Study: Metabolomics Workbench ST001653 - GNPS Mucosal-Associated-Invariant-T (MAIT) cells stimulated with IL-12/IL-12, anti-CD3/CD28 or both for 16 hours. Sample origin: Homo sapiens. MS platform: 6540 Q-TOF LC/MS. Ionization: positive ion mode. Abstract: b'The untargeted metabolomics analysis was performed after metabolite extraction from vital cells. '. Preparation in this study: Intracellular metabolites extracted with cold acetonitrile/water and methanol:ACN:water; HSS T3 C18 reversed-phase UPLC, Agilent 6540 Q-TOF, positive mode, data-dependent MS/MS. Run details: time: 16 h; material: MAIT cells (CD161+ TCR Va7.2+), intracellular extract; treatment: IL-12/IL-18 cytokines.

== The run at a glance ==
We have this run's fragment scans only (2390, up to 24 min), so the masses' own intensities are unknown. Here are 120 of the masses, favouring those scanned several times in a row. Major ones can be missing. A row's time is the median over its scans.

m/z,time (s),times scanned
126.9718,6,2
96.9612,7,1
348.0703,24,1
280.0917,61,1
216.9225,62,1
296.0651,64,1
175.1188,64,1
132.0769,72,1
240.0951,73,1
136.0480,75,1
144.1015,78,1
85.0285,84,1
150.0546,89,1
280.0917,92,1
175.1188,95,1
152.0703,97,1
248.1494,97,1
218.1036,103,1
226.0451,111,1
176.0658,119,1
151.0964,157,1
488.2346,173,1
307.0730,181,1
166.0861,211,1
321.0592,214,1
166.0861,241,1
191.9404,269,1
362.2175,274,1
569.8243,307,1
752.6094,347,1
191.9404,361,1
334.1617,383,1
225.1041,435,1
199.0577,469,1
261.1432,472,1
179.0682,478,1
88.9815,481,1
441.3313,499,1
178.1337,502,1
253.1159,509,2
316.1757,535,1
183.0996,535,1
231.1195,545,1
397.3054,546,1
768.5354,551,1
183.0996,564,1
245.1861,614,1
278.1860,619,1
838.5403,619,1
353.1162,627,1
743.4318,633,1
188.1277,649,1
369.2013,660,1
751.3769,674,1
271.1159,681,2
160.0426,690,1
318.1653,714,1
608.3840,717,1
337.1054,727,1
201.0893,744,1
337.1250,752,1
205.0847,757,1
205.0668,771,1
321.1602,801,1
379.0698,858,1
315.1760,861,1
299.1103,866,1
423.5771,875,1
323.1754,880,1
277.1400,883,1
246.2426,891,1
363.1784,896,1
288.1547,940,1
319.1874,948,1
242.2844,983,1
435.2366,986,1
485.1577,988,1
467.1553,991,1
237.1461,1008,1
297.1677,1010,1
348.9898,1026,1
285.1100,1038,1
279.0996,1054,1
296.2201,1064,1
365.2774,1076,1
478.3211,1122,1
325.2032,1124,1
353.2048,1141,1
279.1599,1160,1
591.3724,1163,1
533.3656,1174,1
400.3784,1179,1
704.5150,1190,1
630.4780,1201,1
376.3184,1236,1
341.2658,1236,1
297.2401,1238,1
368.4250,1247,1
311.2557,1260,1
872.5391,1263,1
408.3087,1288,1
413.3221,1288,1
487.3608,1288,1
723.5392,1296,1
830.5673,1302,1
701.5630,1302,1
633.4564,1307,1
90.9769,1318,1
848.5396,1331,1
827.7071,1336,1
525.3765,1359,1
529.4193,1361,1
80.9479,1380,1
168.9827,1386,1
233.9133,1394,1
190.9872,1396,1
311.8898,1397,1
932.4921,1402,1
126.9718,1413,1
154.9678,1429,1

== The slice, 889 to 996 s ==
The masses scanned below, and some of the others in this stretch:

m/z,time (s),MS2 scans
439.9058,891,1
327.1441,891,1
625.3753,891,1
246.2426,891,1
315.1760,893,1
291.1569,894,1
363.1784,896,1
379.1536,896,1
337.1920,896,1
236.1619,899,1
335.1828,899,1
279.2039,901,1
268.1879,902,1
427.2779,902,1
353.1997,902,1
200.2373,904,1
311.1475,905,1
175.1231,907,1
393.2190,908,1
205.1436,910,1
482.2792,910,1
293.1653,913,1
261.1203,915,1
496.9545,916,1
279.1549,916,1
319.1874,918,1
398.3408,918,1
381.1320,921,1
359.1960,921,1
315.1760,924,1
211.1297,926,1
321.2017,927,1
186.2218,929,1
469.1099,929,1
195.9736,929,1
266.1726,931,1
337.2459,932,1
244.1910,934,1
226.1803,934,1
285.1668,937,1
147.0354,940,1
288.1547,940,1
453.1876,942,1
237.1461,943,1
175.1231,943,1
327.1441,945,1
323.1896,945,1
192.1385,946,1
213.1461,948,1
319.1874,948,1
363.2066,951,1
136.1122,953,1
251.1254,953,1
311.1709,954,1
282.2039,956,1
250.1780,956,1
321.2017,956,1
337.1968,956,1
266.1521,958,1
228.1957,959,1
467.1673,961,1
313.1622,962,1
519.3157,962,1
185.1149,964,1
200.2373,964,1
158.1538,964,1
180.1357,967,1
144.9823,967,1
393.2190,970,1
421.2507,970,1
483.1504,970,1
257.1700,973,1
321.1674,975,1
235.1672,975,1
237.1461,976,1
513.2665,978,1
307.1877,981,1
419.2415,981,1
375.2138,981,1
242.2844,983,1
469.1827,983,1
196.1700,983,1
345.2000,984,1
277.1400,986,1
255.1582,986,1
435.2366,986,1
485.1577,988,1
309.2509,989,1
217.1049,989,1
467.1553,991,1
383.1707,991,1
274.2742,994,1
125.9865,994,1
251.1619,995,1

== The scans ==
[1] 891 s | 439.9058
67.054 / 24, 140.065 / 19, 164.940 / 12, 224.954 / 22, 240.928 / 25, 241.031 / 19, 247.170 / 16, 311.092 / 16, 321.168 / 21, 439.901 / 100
Fragments with one fitting formula: 67.054 C5H7+. No formula scored well. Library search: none.

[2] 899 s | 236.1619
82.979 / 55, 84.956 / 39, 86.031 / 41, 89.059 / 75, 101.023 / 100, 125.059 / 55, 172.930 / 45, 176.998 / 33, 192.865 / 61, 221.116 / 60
Fragments with one fitting formula: 89.059 C4H9O2+. Commonly read as 89.059 (polyethylene glycol unit), though other structures fit. No formula scored well. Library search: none.

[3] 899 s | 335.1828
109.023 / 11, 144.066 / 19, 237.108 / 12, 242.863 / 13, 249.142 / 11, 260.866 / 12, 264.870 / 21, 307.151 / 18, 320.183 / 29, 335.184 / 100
Losses from the precursor: C2H4 to 307.151. Fragments with one fitting formula: 144.066 C6H10NO3+. No formula scored well. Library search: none.

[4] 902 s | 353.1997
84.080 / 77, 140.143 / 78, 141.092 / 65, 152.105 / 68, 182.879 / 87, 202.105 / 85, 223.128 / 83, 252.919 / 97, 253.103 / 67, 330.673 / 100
Fragments with one fitting formula: 140.143 C9H18N+, 84.080 C5H10N+. Commonly read as 84.080 (lysine or pipecolate immonium), though other structures fit. No formula scored well. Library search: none.

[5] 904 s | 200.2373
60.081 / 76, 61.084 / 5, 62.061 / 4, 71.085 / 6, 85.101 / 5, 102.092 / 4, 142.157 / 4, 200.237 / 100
C13H30N+; most likely C13H30N as [M]+. No structure assigned. Confidence 0.98.
Annotated peaks: 200.237 = precursor; 85.101 = C6H13+; 71.085 = C5H11+; 60.081 = C3H10N+
Candidates for C13H30N [M]+, with the chance of each: decyltrimethylammonium ion, CCCCCCCCCC[N+](C)(C)C: 46%; other: 54%

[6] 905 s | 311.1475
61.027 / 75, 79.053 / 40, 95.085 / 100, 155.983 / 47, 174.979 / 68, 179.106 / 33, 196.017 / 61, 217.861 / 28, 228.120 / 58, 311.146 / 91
Losses from the precursor: C5H8O4 to 179.106. Fragments with one fitting formula: 95.085 C7H11+. No formula scored well. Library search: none.

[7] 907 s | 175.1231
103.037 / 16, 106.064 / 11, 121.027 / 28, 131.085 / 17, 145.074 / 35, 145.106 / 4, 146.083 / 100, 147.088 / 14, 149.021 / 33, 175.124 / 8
C11H15N2+; most likely C11H14N2 as [M+H]+. No structure assigned.

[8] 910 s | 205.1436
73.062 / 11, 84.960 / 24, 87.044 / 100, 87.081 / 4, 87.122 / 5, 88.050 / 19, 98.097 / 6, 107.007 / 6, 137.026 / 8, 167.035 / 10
C10H21O4+; most likely C10H20O4 as [M+H]+. No structure assigned. Confidence 0.78.
Annotated peaks: 87.081 = C5H11O+; 87.044 = C4H7O2+

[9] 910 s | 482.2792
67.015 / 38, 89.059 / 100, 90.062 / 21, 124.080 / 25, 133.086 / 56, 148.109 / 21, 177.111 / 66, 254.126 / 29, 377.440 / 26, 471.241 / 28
Fragments with one fitting formula: 89.059 C4H9O2+. Commonly read as 89.059 (polyethylene glycol unit), though other structures fit. No formula scored well. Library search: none.

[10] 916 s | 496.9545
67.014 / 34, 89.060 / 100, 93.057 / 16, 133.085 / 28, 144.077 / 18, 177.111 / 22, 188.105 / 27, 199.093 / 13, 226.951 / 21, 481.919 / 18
Fragments with one fitting formula: 144.077 C5H10N3O2+, 89.060 C4H9O2+. Commonly read as 89.060 (polyethylene glycol unit), though other structures fit. No formula scored well. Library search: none.

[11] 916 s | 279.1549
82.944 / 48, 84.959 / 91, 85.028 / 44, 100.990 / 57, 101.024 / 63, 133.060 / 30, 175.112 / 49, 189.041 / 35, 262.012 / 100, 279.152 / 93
Fragments with one fitting formula: 101.024 C4H5O3+, 85.028 C4H5O2+. No formula scored well. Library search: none.

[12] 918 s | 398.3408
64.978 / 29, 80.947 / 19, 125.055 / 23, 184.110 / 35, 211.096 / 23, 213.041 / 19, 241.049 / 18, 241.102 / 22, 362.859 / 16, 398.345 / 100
No formula scored well. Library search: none.

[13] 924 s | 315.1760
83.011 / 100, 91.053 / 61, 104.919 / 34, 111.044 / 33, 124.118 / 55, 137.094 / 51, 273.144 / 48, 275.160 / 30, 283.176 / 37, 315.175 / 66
Fragments with one fitting formula: 111.044 C6H7O2+, 91.053 C7H7+. Commonly read as 91.053 (benzyl or tropylium), though other structures fit. No formula scored well. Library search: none.

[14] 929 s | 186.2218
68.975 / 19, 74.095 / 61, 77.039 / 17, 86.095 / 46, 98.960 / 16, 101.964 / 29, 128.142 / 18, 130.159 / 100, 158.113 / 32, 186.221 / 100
Ion formula C12H28N+; adduct and structure open. Confidence 1.00.
Annotated peaks: 186.221 = precursor; 130.159 = C8H20N+ (C4H8 lost); 86.095 = C5H12N+; 74.095 = C4H12N+

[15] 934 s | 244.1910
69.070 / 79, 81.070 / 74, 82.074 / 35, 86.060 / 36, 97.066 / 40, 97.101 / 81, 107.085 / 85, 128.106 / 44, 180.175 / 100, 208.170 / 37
Ion formula C13H26NO3+; adduct and structure open. Confidence 1.00.
Annotated peaks: 208.170 = C13H22NO+ (2 H2O lost); 180.175 = C12H22N+ (CH2O2 + H2O lost); 107.085 = C8H11+; 97.101 = C7H13+; 86.060 = C4H8NO+; 81.070 = C6H9+; 69.070 = C5H9+

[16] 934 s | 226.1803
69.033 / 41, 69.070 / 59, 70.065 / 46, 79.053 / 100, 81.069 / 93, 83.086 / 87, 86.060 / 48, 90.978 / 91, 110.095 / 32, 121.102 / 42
Best ion formula, uncertain: C13H24NO2+.

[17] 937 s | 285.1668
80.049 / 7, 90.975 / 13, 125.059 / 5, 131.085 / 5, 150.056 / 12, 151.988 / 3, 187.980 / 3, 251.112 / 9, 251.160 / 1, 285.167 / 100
Fragments with one fitting formula: 131.085 C10H11+, 80.049 C5H6N+. No formula scored well. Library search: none.

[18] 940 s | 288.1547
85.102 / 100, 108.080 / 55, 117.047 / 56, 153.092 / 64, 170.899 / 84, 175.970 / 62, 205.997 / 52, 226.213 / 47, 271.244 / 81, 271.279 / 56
Fragments with one fitting formula: 108.080 C7H10N+, 85.102 C6H13+. No formula scored well. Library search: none.

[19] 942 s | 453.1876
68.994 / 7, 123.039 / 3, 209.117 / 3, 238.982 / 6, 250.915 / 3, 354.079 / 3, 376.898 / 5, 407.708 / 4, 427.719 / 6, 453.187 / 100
Best ion formula, uncertain: C24H30NaO7+. This scan alone may not settle the call.

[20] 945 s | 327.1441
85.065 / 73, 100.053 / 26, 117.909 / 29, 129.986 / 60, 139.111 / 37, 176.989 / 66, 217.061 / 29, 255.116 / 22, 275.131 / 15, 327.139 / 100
Fragments with one fitting formula: 85.065 C5H9O+. No formula scored well. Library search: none.

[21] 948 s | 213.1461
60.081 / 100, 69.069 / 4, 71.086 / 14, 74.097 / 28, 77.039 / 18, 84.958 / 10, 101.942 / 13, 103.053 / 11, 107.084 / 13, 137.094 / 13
Fragments with one fitting formula: 74.097 C4H12N+, 71.086 C5H11+, 60.081 C3H10N+. No formula scored well. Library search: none.

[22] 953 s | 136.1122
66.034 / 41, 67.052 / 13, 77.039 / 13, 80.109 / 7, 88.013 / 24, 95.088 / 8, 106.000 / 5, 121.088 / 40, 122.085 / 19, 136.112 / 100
Ion formula C9H14N+; adduct and structure open. Confidence 0.96.
Annotated peaks: 136.112 = precursor; 121.088 = C8H11N+•; 77.039 = C6H5+ (C3H9N lost); 66.034 = C4H4N+ (C5H10 lost)

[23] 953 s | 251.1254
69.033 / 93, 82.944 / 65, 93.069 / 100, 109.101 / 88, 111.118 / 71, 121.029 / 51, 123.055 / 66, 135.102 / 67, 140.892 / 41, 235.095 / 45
Fragments with one fitting formula: 109.101 C8H13+, 93.069 C7H9+. No formula scored well. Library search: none.

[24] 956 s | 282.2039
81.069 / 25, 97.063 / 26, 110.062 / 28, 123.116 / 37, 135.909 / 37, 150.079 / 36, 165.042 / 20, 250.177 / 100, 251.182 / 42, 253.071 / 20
Losses from the precursor: CH4O to 250.177. Fragments with one fitting formula: 123.116 C9H15+, 81.069 C6H9+. No formula scored well. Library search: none.

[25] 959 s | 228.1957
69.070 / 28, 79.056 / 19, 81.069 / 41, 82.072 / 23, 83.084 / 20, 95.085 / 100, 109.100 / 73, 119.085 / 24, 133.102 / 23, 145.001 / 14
Ion formula C13H26NO2+; adduct and structure open. Confidence 0.99.
Annotated peaks: 119.085 = C9H11+; 109.100 = C8H13+; 95.085 = C7H11+; 81.069 = C6H9+; 69.070 = C5H9+

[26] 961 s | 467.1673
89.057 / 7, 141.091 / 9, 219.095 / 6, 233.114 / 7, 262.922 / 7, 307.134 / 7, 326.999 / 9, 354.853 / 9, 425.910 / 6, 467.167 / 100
Best ion formula, uncertain: C24H28NaO8+.

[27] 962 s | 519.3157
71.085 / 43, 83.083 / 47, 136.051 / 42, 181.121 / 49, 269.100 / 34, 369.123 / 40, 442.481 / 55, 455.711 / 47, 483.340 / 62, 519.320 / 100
Losses from the precursor: HCl to 483.340. Fragments with one fitting formula: 71.085 C5H11+. No formula scored well. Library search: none.

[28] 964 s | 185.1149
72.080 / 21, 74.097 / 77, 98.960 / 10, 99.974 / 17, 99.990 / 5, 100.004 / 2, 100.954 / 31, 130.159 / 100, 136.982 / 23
Fragments with one fitting formula: 74.097 C4H12N+. No formula scored well. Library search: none.

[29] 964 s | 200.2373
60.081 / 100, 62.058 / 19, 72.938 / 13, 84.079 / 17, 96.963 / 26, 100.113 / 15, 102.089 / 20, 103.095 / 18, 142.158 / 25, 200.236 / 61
Ion formula C13H30N+; adduct and structure open. Confidence 1.00.
Annotated peaks: 200.236 = precursor; 142.158 = C9H20N+ (C4H10 lost); 100.113 = C6H14N+; 60.081 = C3H10N+
Candidates for C13H30N [M]+, with the chance of each: decyltrimethylammonium ion, CCCCCCCCCC[N+](C)(C)C: 33%; other: 67%

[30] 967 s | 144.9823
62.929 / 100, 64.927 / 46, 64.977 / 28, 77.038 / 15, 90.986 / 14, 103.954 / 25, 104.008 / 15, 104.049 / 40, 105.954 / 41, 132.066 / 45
Reads as inorganic or metal-containing ion. Confidence 0.80.

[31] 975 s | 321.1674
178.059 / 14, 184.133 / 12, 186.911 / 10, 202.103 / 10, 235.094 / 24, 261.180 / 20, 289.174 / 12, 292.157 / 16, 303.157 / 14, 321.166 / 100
Best ion formula, uncertain: C16H26NaO5+.

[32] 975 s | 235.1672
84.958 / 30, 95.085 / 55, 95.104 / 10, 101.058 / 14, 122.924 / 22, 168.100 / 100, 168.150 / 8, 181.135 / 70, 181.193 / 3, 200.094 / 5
Losses from the precursor: 3 H2O to 181.135. Fragments with one fitting formula: 95.085 C7H11+. No formula scored well. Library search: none.

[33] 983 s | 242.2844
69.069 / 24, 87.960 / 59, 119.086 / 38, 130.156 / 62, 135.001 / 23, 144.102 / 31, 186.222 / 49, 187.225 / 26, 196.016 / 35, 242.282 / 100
Losses from the precursor: C4H8 to 186.222. No formula scored well. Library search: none.

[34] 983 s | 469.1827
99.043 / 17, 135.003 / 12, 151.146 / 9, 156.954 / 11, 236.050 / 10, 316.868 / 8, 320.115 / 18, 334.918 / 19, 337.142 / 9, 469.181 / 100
Best ion formula, uncertain: C24H30NaO8+. This scan alone may not settle the call.

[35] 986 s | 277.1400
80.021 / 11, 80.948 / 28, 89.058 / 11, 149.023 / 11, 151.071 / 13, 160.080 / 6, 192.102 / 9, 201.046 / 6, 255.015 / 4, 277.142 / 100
Best ion formula, uncertain: C14H22NaO4+. Another ion of the same compound would help confirm this.

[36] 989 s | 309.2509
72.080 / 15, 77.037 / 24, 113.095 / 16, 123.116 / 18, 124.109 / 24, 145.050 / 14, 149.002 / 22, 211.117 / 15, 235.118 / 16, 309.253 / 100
Ion formula C16H34N2NaO2+; adduct and structure open. Another ion of the same compound would help confirm this.

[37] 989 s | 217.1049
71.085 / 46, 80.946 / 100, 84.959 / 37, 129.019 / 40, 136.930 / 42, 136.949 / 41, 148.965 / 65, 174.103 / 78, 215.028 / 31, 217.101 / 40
Fragments with one fitting formula: 71.085 C5H11+. No formula scored well. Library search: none.

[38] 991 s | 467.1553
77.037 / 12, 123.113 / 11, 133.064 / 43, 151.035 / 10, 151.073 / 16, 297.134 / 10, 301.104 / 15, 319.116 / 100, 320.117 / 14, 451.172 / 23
Tentative formulas, best first: C23H23N4O7+ 0.11. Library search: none.

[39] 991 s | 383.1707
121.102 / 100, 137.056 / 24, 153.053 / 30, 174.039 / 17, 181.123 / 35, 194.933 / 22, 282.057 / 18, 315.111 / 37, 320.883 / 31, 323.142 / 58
Fragments with one fitting formula: 121.102 C9H13+. No formula scored well. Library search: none.

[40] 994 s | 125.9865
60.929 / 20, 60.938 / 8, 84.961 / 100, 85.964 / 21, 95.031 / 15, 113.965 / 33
Reads as inorganic or metal-containing ion. Confidence 0.65.

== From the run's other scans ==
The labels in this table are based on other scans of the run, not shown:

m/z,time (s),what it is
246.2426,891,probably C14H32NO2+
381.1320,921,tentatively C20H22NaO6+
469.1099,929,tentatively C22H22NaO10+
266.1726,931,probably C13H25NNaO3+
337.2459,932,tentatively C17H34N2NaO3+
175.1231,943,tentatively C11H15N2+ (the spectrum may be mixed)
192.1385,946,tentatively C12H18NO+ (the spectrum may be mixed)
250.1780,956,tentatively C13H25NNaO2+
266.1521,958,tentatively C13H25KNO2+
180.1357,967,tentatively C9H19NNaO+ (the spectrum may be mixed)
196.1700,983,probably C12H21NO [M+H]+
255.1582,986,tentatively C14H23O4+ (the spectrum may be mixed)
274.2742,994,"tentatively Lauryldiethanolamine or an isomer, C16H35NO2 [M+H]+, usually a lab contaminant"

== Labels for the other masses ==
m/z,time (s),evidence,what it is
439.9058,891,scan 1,unlabelled
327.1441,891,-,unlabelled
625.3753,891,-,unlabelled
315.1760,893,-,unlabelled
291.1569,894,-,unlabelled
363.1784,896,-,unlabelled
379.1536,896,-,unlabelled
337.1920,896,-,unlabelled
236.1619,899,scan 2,unlabelled
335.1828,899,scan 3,unlabelled
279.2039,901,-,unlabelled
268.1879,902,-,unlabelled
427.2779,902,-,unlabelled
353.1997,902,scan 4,unlabelled
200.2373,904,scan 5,probably C13H30N [M]+
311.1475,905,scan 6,unlabelled
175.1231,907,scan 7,probably C11H14N2 [M+H]+
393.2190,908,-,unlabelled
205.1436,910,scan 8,probably C10H20O4 [M+H]+
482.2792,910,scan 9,unlabelled
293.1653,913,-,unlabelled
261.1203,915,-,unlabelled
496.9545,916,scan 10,unlabelled
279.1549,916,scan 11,unlabelled
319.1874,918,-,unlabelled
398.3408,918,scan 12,unlabelled
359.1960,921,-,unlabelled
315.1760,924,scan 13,unlabelled
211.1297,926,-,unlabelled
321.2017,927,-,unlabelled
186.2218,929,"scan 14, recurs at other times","C12H28N+ (perhaps background, or a peak's tail)"
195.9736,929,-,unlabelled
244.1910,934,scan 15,C13H26NO3+
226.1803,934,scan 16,tentatively C13H24NO2+
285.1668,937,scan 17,unlabelled
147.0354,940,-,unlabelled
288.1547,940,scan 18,unlabelled
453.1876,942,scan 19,tentatively C24H30NaO7+
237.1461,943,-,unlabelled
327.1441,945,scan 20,unlabelled
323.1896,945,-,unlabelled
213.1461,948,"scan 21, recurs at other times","unlabelled (perhaps background, or a peak's tail)"
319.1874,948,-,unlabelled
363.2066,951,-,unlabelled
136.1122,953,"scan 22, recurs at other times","C9H14N+ (perhaps background, or a peak's tail)"
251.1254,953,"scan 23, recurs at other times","unlabelled (perhaps background, or a peak's tail)"
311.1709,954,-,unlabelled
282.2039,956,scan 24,unlabelled
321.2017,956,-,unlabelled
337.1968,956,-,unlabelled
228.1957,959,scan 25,C13H26NO2+
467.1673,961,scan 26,tentatively C24H28NaO8+
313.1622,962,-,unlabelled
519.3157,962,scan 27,unlabelled
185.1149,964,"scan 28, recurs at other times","unlabelled (perhaps background, or a peak's tail)"
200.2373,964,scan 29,C13H30N+
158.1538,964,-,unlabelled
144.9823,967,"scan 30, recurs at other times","probably an inorganic or metal-containing ion (perhaps background, or a peak's tail)"
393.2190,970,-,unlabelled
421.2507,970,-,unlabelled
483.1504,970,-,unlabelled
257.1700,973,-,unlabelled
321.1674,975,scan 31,tentatively C16H26NaO5+
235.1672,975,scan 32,unlabelled
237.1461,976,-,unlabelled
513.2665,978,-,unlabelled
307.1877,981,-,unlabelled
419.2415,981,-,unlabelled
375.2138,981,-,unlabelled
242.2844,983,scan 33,unlabelled
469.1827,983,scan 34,tentatively C24H30NaO8+
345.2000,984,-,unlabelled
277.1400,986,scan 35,tentatively C14H22NaO4+
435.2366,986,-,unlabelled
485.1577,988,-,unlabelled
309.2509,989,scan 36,probably C16H34N2NaO2+
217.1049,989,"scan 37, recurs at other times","unlabelled (perhaps background, or a peak's tail)"
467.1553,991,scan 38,unlabelled
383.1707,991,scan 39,unlabelled
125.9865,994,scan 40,probably an inorganic or metal-containing ion
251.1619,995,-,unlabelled